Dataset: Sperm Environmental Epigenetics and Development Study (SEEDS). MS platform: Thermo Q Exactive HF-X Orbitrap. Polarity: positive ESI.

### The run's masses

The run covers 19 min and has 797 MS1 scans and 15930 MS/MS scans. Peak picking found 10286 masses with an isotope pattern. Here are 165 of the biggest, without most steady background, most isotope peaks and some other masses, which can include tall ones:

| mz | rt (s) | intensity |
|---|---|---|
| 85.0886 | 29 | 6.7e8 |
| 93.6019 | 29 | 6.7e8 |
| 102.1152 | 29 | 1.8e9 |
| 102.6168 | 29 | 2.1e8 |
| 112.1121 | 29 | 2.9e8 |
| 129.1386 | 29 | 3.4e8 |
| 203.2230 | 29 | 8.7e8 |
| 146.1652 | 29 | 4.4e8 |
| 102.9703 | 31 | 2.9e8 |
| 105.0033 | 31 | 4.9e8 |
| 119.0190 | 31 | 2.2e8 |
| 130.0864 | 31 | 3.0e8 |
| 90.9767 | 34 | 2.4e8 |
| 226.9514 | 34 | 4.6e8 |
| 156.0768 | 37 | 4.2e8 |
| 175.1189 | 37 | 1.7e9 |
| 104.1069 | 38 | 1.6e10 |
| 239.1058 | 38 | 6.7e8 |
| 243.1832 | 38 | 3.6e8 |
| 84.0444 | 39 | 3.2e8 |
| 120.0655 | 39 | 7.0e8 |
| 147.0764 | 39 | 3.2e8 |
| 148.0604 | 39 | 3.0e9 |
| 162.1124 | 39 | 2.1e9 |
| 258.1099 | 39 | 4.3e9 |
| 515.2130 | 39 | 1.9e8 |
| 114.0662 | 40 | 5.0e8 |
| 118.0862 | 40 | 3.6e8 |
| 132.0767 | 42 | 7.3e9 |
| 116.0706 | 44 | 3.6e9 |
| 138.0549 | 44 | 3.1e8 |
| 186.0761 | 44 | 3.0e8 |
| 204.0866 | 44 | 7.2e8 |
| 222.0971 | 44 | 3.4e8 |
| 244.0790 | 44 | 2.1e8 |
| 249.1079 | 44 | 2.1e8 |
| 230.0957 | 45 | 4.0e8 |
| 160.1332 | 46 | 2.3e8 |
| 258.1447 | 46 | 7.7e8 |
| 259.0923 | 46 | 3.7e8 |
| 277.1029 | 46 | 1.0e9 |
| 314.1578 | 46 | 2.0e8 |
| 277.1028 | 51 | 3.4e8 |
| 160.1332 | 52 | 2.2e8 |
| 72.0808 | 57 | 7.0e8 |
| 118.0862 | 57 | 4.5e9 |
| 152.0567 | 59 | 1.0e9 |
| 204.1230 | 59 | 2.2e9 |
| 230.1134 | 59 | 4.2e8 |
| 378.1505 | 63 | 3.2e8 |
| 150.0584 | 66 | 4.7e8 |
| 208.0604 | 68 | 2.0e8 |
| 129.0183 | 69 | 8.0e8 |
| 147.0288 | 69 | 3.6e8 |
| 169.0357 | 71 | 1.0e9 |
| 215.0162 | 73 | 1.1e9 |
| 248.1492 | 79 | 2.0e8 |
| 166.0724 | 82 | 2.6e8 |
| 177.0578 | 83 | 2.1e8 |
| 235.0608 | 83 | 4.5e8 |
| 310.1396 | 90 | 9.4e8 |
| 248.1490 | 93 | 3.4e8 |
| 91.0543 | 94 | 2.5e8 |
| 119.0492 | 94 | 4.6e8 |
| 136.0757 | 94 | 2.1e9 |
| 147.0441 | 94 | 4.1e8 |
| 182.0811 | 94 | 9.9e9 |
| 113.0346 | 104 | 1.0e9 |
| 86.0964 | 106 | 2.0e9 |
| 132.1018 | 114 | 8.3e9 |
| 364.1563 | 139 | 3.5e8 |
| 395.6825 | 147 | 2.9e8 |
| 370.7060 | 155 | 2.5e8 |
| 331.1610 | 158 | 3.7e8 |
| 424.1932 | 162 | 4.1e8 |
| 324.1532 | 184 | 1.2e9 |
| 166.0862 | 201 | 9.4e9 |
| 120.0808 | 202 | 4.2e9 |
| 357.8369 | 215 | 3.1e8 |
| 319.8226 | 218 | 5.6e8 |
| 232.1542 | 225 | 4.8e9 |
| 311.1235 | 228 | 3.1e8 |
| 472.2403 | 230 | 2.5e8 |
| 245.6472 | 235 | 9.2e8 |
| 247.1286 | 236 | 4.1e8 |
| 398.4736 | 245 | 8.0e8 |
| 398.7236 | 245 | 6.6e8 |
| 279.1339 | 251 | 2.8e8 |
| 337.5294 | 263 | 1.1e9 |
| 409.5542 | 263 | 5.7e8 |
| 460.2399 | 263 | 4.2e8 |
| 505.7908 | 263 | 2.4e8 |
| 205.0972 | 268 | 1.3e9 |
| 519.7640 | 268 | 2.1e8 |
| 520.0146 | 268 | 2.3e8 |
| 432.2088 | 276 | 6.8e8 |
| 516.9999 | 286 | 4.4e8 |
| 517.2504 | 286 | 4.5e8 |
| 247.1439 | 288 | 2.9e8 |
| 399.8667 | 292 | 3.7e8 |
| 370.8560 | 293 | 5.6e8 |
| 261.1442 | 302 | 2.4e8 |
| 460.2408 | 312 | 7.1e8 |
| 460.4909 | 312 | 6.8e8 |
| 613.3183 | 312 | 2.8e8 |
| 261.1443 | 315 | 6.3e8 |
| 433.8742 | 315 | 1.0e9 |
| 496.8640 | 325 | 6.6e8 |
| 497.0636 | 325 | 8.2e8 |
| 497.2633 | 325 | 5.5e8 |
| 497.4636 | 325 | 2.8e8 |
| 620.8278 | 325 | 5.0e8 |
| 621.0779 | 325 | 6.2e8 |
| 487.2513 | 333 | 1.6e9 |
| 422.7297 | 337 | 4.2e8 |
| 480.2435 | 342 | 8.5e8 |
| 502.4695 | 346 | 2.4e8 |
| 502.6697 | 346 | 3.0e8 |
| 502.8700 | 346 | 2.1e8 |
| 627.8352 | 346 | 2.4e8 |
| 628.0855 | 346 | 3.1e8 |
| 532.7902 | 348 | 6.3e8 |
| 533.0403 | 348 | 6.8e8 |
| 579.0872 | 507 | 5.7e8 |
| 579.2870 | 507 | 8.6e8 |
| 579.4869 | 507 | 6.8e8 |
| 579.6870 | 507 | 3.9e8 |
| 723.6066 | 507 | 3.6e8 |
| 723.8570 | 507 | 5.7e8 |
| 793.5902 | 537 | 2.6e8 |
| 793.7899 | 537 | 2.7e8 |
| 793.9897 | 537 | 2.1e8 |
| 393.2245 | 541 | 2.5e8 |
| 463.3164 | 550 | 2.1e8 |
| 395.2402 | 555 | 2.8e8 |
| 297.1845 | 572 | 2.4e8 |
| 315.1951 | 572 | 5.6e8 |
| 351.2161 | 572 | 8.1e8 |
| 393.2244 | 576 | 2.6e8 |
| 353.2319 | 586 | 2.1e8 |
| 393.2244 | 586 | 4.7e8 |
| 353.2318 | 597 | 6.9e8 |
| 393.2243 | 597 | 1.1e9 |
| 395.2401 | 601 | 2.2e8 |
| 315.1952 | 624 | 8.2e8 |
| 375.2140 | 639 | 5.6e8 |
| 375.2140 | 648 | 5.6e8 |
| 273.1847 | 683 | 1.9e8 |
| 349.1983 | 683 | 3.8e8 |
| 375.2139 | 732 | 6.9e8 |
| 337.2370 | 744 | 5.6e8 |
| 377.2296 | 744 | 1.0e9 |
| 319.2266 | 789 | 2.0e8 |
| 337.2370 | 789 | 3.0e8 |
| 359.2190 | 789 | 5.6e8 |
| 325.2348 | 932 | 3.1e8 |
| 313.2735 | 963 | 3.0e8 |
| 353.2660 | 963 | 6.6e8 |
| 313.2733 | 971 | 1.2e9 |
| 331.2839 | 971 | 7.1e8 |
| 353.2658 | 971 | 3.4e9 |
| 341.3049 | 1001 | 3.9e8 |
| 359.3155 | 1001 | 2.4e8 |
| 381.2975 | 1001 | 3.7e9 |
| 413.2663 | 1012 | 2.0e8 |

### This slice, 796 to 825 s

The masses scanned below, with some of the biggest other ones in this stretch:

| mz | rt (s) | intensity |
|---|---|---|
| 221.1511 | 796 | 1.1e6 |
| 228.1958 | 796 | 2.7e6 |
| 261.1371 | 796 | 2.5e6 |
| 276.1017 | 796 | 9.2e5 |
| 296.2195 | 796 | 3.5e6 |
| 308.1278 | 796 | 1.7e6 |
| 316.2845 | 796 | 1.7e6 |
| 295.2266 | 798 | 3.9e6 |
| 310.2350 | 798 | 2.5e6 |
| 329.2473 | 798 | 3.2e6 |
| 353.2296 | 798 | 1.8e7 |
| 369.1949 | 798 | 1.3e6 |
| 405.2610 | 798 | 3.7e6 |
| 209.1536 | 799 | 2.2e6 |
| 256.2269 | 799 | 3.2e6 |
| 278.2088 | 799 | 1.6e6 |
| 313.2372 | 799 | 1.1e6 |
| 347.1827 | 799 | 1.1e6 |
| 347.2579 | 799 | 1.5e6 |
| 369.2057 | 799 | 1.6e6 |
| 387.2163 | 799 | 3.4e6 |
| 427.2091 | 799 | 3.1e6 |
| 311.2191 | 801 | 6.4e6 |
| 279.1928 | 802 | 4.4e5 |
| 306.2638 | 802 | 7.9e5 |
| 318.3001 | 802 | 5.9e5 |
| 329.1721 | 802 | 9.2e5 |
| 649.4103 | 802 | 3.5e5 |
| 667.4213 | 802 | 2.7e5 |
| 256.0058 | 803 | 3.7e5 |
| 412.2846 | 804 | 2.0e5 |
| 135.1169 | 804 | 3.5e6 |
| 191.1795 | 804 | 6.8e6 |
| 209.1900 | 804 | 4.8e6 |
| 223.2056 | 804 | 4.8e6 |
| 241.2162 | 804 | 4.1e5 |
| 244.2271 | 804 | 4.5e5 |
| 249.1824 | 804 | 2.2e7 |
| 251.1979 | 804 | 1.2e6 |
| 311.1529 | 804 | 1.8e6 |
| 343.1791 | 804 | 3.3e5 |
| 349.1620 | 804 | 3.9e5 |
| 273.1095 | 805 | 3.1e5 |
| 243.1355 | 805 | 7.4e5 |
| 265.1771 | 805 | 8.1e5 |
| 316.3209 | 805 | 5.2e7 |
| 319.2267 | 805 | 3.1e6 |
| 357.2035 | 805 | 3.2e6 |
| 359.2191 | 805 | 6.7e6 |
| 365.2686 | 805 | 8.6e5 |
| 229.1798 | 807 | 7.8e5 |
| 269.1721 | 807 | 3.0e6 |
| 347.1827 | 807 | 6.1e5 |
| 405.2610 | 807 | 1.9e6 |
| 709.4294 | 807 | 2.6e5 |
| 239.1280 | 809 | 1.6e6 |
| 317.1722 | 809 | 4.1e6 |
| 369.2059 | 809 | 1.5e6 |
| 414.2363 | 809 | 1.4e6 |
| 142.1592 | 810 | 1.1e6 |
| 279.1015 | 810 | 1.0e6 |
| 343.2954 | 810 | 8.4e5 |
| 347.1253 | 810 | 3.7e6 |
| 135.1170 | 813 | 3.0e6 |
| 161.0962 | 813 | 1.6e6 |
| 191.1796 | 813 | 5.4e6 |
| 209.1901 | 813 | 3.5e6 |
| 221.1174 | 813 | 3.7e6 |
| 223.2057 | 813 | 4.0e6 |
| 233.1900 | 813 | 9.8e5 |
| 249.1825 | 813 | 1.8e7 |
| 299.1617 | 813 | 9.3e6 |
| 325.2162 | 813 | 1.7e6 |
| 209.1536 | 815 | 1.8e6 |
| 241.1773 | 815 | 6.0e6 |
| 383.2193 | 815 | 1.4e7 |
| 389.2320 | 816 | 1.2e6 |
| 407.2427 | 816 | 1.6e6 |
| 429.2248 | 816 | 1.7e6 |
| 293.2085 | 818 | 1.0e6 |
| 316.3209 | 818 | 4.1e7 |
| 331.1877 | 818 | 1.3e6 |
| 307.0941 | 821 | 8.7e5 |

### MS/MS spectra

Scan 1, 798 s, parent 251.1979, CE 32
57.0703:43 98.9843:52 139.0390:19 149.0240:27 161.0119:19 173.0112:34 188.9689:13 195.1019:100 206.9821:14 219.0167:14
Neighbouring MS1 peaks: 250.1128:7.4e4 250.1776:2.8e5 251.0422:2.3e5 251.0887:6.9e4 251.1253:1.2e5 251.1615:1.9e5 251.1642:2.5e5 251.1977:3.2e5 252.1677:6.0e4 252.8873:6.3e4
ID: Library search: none. Formula: undetermined. Small ions: 57.0703 C4H9+. The spectrum may be mixed.

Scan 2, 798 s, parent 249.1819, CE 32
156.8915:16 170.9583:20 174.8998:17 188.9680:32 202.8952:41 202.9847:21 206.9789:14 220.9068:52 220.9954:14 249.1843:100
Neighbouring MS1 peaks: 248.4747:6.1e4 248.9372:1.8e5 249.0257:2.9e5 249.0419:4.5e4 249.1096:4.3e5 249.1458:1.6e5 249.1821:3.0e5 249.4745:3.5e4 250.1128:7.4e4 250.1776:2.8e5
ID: Reads as inorganic or metal-containing ion. The spectrum may be mixed.

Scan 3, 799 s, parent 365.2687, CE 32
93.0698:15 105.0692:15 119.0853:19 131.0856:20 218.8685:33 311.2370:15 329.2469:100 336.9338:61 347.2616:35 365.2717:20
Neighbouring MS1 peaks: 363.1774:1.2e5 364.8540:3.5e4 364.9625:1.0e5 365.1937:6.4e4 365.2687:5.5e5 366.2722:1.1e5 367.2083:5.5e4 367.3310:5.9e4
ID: [M+H-H2O]+ of C22H38O5; a weak lead is 7(RS)-7-F2t-dihomo-IsoP (LMFA03110363), CCCCCC=CCC1C(O)CC(O)C1C=CC(O)CCCCCC(=O)O or something close to it.
Peaks: 365.2717 = precursor; 329.2469 = C22H33O2+ (loss of 2 H2O); 311.2370 = C22H31O+ (loss of 3 H2O); 131.0856 = C10H11+; 119.0853 = C9H11+; 105.0692 = C8H9+; 93.0698 = C7H9+

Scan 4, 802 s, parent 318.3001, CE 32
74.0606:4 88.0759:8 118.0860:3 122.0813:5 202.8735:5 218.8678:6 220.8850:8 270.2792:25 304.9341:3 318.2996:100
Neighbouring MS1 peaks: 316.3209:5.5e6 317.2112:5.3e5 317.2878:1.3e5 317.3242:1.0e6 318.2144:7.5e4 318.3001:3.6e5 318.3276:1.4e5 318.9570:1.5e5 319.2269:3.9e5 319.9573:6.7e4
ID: Ion C18H40NO3+, likely [M+H]+ of C18H39NO3; structure open. Likely class: Organonitrogen compounds. The spectrum may be mixed.
Ranked candidates for C18H39NO3 [M+H]+: 43% N,N-bis(2-hydroxyethyl)tetradecan-1-amine oxide, CCCCCCCCCCCCCC[N+]([O-])(CCO)CCO; 57% not listed
Peaks: 318.2996 = precursor; 270.2792 = C17H36NO+ (loss of CH4O2); 122.0813 = C4H12NO3+ (loss of C14H28); 118.0860 = C5H12NO2+; 88.0759 = C4H10NO+; 74.0606 = C3H8NO+

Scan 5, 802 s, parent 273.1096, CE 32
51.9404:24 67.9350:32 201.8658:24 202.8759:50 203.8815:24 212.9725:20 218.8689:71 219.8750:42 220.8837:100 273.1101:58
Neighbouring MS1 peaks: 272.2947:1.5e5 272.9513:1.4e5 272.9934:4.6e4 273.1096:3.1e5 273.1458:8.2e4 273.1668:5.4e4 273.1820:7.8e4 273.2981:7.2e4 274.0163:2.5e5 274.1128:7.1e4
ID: Reads as inorganic or metal-containing ion. The spectrum may be mixed.

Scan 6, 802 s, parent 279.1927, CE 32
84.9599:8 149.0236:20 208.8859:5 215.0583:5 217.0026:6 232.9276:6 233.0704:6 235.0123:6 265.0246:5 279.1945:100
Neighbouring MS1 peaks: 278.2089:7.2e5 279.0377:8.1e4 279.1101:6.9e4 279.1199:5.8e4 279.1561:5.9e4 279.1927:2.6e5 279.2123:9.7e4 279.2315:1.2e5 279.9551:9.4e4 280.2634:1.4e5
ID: Best ion formula, uncertain: C15H28NaO3+. This ion alone may not settle the call. The spectrum may be mixed.

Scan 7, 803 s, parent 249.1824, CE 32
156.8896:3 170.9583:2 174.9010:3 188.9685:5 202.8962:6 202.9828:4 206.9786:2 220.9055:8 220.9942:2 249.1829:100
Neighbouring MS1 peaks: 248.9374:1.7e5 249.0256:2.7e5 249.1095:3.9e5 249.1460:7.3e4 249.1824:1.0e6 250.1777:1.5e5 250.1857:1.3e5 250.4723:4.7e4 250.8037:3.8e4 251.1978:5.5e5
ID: Best ion formula, uncertain: C14H26NaO2+. This ion alone may not settle the call.

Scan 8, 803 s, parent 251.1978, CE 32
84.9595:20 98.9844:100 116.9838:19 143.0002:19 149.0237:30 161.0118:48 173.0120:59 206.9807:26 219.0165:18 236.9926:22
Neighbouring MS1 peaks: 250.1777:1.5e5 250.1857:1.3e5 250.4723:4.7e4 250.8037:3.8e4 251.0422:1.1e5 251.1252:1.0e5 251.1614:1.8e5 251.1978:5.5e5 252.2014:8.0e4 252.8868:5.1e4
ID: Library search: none. Formula: undetermined.

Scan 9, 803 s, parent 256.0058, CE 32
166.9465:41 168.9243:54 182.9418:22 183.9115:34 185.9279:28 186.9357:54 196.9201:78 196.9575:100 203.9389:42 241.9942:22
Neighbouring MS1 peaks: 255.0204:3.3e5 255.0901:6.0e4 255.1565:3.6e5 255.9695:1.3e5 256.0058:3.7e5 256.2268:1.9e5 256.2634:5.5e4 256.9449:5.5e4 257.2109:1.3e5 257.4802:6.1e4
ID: Reads as inorganic or metal-containing ion. The spectrum may be mixed.

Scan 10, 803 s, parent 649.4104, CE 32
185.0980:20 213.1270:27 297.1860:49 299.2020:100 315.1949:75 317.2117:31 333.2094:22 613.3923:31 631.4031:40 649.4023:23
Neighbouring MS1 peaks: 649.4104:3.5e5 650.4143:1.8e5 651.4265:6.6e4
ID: Best ion formula, uncertain: C40H57O7+. This scan alone may not settle the call.

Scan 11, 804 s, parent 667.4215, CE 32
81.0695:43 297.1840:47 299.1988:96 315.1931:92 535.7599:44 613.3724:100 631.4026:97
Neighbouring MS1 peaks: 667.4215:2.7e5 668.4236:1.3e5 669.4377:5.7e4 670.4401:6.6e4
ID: Best ion formula, uncertain: C40H59O8+. This scan alone may not settle the call.

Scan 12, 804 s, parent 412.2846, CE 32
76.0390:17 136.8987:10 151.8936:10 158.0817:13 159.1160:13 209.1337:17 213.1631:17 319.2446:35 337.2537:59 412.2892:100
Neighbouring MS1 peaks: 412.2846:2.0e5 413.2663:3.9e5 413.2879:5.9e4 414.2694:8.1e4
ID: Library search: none. Formula: undetermined. Losses from the precursor: C2H5NO2 to 337.2537. Small ions: 158.0817 C7H12NO3+, 76.0390 C2H6NO2+.

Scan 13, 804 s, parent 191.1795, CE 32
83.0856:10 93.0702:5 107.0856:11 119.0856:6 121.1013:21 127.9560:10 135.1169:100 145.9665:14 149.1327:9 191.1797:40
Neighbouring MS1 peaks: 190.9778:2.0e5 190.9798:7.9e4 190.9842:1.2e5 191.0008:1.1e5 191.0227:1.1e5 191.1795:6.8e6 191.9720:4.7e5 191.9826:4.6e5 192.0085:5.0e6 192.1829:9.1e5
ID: Best ion formula, uncertain: C14H23+.
Peaks: 191.1797 = precursor; 149.1327 = C11H17+ (loss of C3H6); 135.1169 = C10H15+ (loss of C4H8); 121.1013 = C9H13+ (loss of C5H10); 119.0856 = C9H11+ (loss of C5H12); 107.0856 = C8H11+ (loss of C6H12); 93.0702 = C7H9+ (loss of C7H14); 83.0856 = C6H11+ (loss of C8H12)

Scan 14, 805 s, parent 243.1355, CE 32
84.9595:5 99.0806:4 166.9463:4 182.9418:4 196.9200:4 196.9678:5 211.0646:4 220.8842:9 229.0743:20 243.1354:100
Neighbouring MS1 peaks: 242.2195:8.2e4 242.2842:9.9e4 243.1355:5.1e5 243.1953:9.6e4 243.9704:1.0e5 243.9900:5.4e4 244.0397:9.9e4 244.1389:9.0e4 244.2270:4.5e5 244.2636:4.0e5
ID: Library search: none. Formula: undetermined. Small ions: 99.0806 C6H11O+.

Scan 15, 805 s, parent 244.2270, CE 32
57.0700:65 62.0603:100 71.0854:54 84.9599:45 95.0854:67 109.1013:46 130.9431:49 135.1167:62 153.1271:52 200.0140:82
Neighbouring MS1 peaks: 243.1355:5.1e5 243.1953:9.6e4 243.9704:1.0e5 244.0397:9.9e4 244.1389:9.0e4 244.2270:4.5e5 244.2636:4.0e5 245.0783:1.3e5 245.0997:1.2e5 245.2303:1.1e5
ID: The ion is C14H30NO2+. The spectrum may be mixed.

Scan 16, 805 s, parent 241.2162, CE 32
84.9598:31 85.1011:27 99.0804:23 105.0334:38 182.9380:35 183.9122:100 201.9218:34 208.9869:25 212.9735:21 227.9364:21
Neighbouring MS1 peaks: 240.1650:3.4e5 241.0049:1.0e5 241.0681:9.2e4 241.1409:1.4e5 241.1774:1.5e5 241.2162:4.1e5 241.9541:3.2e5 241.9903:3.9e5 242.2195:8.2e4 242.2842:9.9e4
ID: Best ion formula, uncertain: C15H29O2+. This scan alone may not settle the call. Some main peaks are unassigned, so the spectrum may be mixed. The spectrum may be mixed.

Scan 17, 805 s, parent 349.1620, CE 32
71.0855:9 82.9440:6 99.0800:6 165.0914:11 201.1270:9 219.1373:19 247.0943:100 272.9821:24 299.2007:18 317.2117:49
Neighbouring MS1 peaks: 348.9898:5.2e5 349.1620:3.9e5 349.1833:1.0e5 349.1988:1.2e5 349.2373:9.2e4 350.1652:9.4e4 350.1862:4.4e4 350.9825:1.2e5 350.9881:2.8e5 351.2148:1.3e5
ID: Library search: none. Formula: undetermined. Small ions: 165.0914 C10H13O2+, 71.0855 C5H11+. The spectrum may be mixed.

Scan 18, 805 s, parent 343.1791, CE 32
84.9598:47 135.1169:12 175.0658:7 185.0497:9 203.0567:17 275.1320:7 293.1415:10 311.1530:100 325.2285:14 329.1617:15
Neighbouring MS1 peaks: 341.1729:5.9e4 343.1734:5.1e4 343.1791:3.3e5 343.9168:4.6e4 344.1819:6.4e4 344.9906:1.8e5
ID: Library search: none. Formula: undetermined. Losses from the precursor: CH4O to 311.1530. Small ions: 135.1169 C10H15+.

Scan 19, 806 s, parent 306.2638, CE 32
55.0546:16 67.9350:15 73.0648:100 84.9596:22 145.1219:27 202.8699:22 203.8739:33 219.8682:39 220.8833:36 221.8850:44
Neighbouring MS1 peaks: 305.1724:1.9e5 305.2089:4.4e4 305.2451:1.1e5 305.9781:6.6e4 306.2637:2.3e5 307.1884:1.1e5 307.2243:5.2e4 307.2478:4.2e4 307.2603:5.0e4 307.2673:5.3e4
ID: Best ion formula, uncertain: C16H36NO4+. This ion alone may not settle the call. Some main peaks are unassigned, so the spectrum may be mixed.

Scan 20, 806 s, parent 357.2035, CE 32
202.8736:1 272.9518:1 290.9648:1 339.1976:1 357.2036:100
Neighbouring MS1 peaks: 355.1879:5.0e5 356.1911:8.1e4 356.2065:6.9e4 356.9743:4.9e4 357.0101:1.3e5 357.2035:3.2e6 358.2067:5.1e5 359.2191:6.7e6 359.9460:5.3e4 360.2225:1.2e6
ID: Best ion formula, uncertain: C20H30NaO4+. This scan alone may not settle the call.

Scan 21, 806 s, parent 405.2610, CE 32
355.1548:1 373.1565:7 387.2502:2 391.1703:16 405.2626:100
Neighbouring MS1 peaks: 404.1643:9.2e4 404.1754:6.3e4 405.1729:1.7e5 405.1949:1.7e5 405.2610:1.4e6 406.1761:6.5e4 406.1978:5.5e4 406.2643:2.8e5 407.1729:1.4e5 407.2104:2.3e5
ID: Best ion formula, uncertain: C22H38NaO5+.

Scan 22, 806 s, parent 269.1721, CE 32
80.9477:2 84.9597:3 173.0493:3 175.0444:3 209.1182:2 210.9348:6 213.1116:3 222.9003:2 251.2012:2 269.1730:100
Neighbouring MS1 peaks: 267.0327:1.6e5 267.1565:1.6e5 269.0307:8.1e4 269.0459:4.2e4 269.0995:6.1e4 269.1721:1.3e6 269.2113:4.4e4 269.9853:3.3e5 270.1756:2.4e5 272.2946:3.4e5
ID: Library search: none. Formula: undetermined.

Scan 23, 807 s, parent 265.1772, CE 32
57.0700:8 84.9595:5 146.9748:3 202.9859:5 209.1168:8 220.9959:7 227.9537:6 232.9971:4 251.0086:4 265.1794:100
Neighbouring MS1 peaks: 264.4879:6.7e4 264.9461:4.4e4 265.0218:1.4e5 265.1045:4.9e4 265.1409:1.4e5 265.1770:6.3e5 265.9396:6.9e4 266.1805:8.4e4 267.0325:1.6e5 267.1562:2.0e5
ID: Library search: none. Formula: undetermined. Small ions: 57.0700 C4H9+.

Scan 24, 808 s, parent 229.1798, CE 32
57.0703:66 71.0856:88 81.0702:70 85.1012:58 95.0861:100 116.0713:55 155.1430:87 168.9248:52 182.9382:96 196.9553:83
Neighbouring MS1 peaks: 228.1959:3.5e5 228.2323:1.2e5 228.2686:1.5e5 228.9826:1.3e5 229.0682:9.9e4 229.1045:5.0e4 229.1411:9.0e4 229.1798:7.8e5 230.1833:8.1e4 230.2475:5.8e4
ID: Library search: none. Formula: undetermined. Small ions: 155.1430 C10H19O+, 95.0861 C7H11+, 85.1012 C6H13+, 81.0702 C6H9+, 71.0856 C5H11+, 57.0703 C4H9+.

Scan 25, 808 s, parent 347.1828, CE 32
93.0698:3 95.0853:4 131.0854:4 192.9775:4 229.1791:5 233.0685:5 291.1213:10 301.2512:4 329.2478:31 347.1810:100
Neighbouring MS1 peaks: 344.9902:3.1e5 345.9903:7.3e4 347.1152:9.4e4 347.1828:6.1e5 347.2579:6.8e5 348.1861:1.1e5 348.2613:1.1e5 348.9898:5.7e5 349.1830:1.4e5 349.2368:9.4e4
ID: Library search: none. Formula: undetermined. Losses from the precursor: C4H8 to 291.1213. Small ions: 131.0854 C10H11+, 95.0853 C7H11+, 93.0698 C7H9+. The spectrum may be mixed.

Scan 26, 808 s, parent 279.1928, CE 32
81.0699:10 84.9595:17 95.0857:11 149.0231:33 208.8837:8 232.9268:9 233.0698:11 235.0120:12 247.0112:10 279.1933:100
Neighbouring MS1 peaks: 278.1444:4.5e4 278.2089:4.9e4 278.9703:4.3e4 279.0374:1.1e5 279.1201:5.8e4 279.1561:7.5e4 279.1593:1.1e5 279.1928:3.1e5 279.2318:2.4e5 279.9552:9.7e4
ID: Best ion formula, uncertain: C15H28NaO3+. This ion alone may not settle the call. The spectrum may be mixed.

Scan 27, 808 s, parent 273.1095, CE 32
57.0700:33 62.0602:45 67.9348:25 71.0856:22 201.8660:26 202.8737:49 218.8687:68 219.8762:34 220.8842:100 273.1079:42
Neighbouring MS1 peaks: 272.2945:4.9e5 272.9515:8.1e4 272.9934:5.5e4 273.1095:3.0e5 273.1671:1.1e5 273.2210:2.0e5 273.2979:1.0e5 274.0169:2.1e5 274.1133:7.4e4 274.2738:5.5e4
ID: Reads as inorganic or metal-containing ion. This scan alone may not settle the call. The spectrum may be mixed.

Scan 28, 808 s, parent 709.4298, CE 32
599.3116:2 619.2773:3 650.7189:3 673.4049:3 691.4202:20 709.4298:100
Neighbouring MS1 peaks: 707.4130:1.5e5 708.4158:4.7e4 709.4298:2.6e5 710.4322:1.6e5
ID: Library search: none. Ranked ion formulas (unconfirmed): C44H55F2N4O2+, score 1.00. The first would be C44H54F2N4O2 as [M+H]+. Losses from the precursor: H2O to 691.4202.

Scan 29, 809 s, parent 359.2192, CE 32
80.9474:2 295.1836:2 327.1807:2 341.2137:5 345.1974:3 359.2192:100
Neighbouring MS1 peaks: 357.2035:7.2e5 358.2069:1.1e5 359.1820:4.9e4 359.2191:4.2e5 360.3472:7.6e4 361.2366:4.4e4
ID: The ion is C20H32NaO4+. This scan alone may not settle the call.

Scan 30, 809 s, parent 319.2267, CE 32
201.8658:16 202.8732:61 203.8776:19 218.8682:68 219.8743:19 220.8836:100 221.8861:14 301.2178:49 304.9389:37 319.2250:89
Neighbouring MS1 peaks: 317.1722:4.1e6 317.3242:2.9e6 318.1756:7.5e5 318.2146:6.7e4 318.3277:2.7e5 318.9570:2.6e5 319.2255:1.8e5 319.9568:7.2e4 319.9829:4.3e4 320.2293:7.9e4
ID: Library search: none. Formula: undetermined. The spectrum may be mixed.

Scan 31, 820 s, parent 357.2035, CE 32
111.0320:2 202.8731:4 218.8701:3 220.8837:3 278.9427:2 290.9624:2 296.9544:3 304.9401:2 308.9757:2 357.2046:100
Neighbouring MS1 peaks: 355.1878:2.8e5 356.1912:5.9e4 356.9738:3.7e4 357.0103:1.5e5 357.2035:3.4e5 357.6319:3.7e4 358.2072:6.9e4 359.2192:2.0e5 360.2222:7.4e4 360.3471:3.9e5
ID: Best ion formula, uncertain: C20H30NaO4+. This scan alone may not settle the call.

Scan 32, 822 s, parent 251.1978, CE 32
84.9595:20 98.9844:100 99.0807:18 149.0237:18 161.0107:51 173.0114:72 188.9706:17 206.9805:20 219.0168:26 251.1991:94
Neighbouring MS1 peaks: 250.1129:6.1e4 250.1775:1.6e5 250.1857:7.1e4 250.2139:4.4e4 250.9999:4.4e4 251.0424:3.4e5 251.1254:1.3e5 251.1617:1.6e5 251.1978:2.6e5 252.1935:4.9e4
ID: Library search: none. Formula: undetermined. Small ions: 99.0807 C6H11O+. The spectrum may be mixed.

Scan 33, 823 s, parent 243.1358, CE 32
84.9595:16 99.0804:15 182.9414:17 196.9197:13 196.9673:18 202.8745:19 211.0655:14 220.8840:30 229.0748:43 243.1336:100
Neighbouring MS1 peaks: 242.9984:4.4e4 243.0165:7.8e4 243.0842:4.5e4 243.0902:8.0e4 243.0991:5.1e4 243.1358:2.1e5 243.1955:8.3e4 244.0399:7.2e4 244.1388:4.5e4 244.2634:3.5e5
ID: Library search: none. Formula: undetermined. Small ions: 99.0804 C6H11O+. The spectrum may be mixed.

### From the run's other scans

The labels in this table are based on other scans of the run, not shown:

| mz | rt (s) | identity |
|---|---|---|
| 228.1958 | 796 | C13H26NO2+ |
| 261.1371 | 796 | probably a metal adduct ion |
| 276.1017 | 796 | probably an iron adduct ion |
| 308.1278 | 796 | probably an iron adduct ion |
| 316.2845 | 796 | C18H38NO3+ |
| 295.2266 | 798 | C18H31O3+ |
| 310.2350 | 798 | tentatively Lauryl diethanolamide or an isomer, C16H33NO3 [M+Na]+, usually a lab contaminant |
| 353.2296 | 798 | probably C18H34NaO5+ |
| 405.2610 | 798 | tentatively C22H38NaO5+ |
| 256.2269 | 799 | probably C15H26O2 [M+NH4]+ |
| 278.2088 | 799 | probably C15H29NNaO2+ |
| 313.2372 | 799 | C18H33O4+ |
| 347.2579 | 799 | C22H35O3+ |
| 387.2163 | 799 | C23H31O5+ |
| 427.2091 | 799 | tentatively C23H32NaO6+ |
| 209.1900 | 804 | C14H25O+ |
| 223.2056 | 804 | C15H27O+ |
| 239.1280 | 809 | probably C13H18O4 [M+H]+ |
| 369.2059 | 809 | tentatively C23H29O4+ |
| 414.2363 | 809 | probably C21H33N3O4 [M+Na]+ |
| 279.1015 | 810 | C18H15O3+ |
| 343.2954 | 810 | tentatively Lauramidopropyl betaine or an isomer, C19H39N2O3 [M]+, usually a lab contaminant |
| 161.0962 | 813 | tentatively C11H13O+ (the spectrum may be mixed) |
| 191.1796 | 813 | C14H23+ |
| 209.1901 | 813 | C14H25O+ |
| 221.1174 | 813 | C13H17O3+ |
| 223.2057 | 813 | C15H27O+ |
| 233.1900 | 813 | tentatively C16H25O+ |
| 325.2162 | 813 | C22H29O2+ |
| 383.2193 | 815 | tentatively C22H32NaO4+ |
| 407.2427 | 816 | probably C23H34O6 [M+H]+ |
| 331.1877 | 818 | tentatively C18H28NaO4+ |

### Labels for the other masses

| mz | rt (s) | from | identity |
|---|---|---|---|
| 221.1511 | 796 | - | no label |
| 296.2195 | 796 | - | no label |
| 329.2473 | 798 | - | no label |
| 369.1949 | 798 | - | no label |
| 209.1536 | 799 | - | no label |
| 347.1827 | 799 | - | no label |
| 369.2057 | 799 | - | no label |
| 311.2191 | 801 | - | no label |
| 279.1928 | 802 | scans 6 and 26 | tentatively C15H28NaO3+ (the spectrum may be mixed) |
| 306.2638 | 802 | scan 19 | tentatively C16H36NO4+ (the spectrum may be mixed) |
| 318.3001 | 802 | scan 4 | probably C18H39NO3 [M+H]+ (the spectrum may be mixed) |
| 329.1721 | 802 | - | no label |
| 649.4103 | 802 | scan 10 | tentatively C40H57O7+ |
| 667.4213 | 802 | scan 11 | tentatively C40H59O8+ |
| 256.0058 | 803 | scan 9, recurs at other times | probably an inorganic or metal-containing ion (perhaps background, or a peak's tail) |
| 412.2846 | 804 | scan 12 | no label |
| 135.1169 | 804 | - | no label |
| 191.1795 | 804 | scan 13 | tentatively C14H23+ |
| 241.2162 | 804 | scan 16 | tentatively C15H29O2+ (the spectrum may be mixed) |
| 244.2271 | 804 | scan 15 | probably C14H30NO2+ (the spectrum may be mixed) |
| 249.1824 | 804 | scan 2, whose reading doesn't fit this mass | no label |
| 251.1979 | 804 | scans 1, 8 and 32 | no label |
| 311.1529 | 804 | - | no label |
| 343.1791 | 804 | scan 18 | no label |
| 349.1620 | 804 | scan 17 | no label |
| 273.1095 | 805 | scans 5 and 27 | probably an inorganic or metal-containing ion |
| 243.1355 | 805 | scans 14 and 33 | no label |
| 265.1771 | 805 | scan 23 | no label |
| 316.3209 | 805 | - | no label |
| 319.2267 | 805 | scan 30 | no label |
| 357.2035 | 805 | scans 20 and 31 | tentatively C20H30NaO4+ |
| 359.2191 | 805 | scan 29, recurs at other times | probably C20H32NaO4+ (perhaps background, or a peak's tail) |
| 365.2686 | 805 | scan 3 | tentatively 7(RS)-7-F2t-dihomo-IsoP (LMFA03110363) or an isomer, C22H38O5 [M+H-H2O]+ |
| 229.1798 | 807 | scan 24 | no label |
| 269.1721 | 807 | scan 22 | no label |
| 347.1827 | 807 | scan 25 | no label |
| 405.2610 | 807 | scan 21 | tentatively C22H38NaO5+ |
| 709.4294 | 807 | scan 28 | no label |
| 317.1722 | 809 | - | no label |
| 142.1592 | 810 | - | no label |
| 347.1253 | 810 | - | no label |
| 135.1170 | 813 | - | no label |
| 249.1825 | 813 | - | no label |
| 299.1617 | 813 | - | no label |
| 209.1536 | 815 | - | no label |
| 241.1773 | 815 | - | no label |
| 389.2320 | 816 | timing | probably [M+H-H2O]+ of the molecule that gives 407.2427 (C23H34O6) |
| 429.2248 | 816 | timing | probably [M+Na]+ of the molecule that gives 407.2427 (C23H34O6) |
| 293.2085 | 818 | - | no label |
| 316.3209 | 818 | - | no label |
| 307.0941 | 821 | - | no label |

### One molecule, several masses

- At 816 s, 3 masses probably come from one molecule, C23H34O6: 407.2427 [M+H]+, 429.2248 [M+Na]+ and 389.2320 [M+H-H2O]+.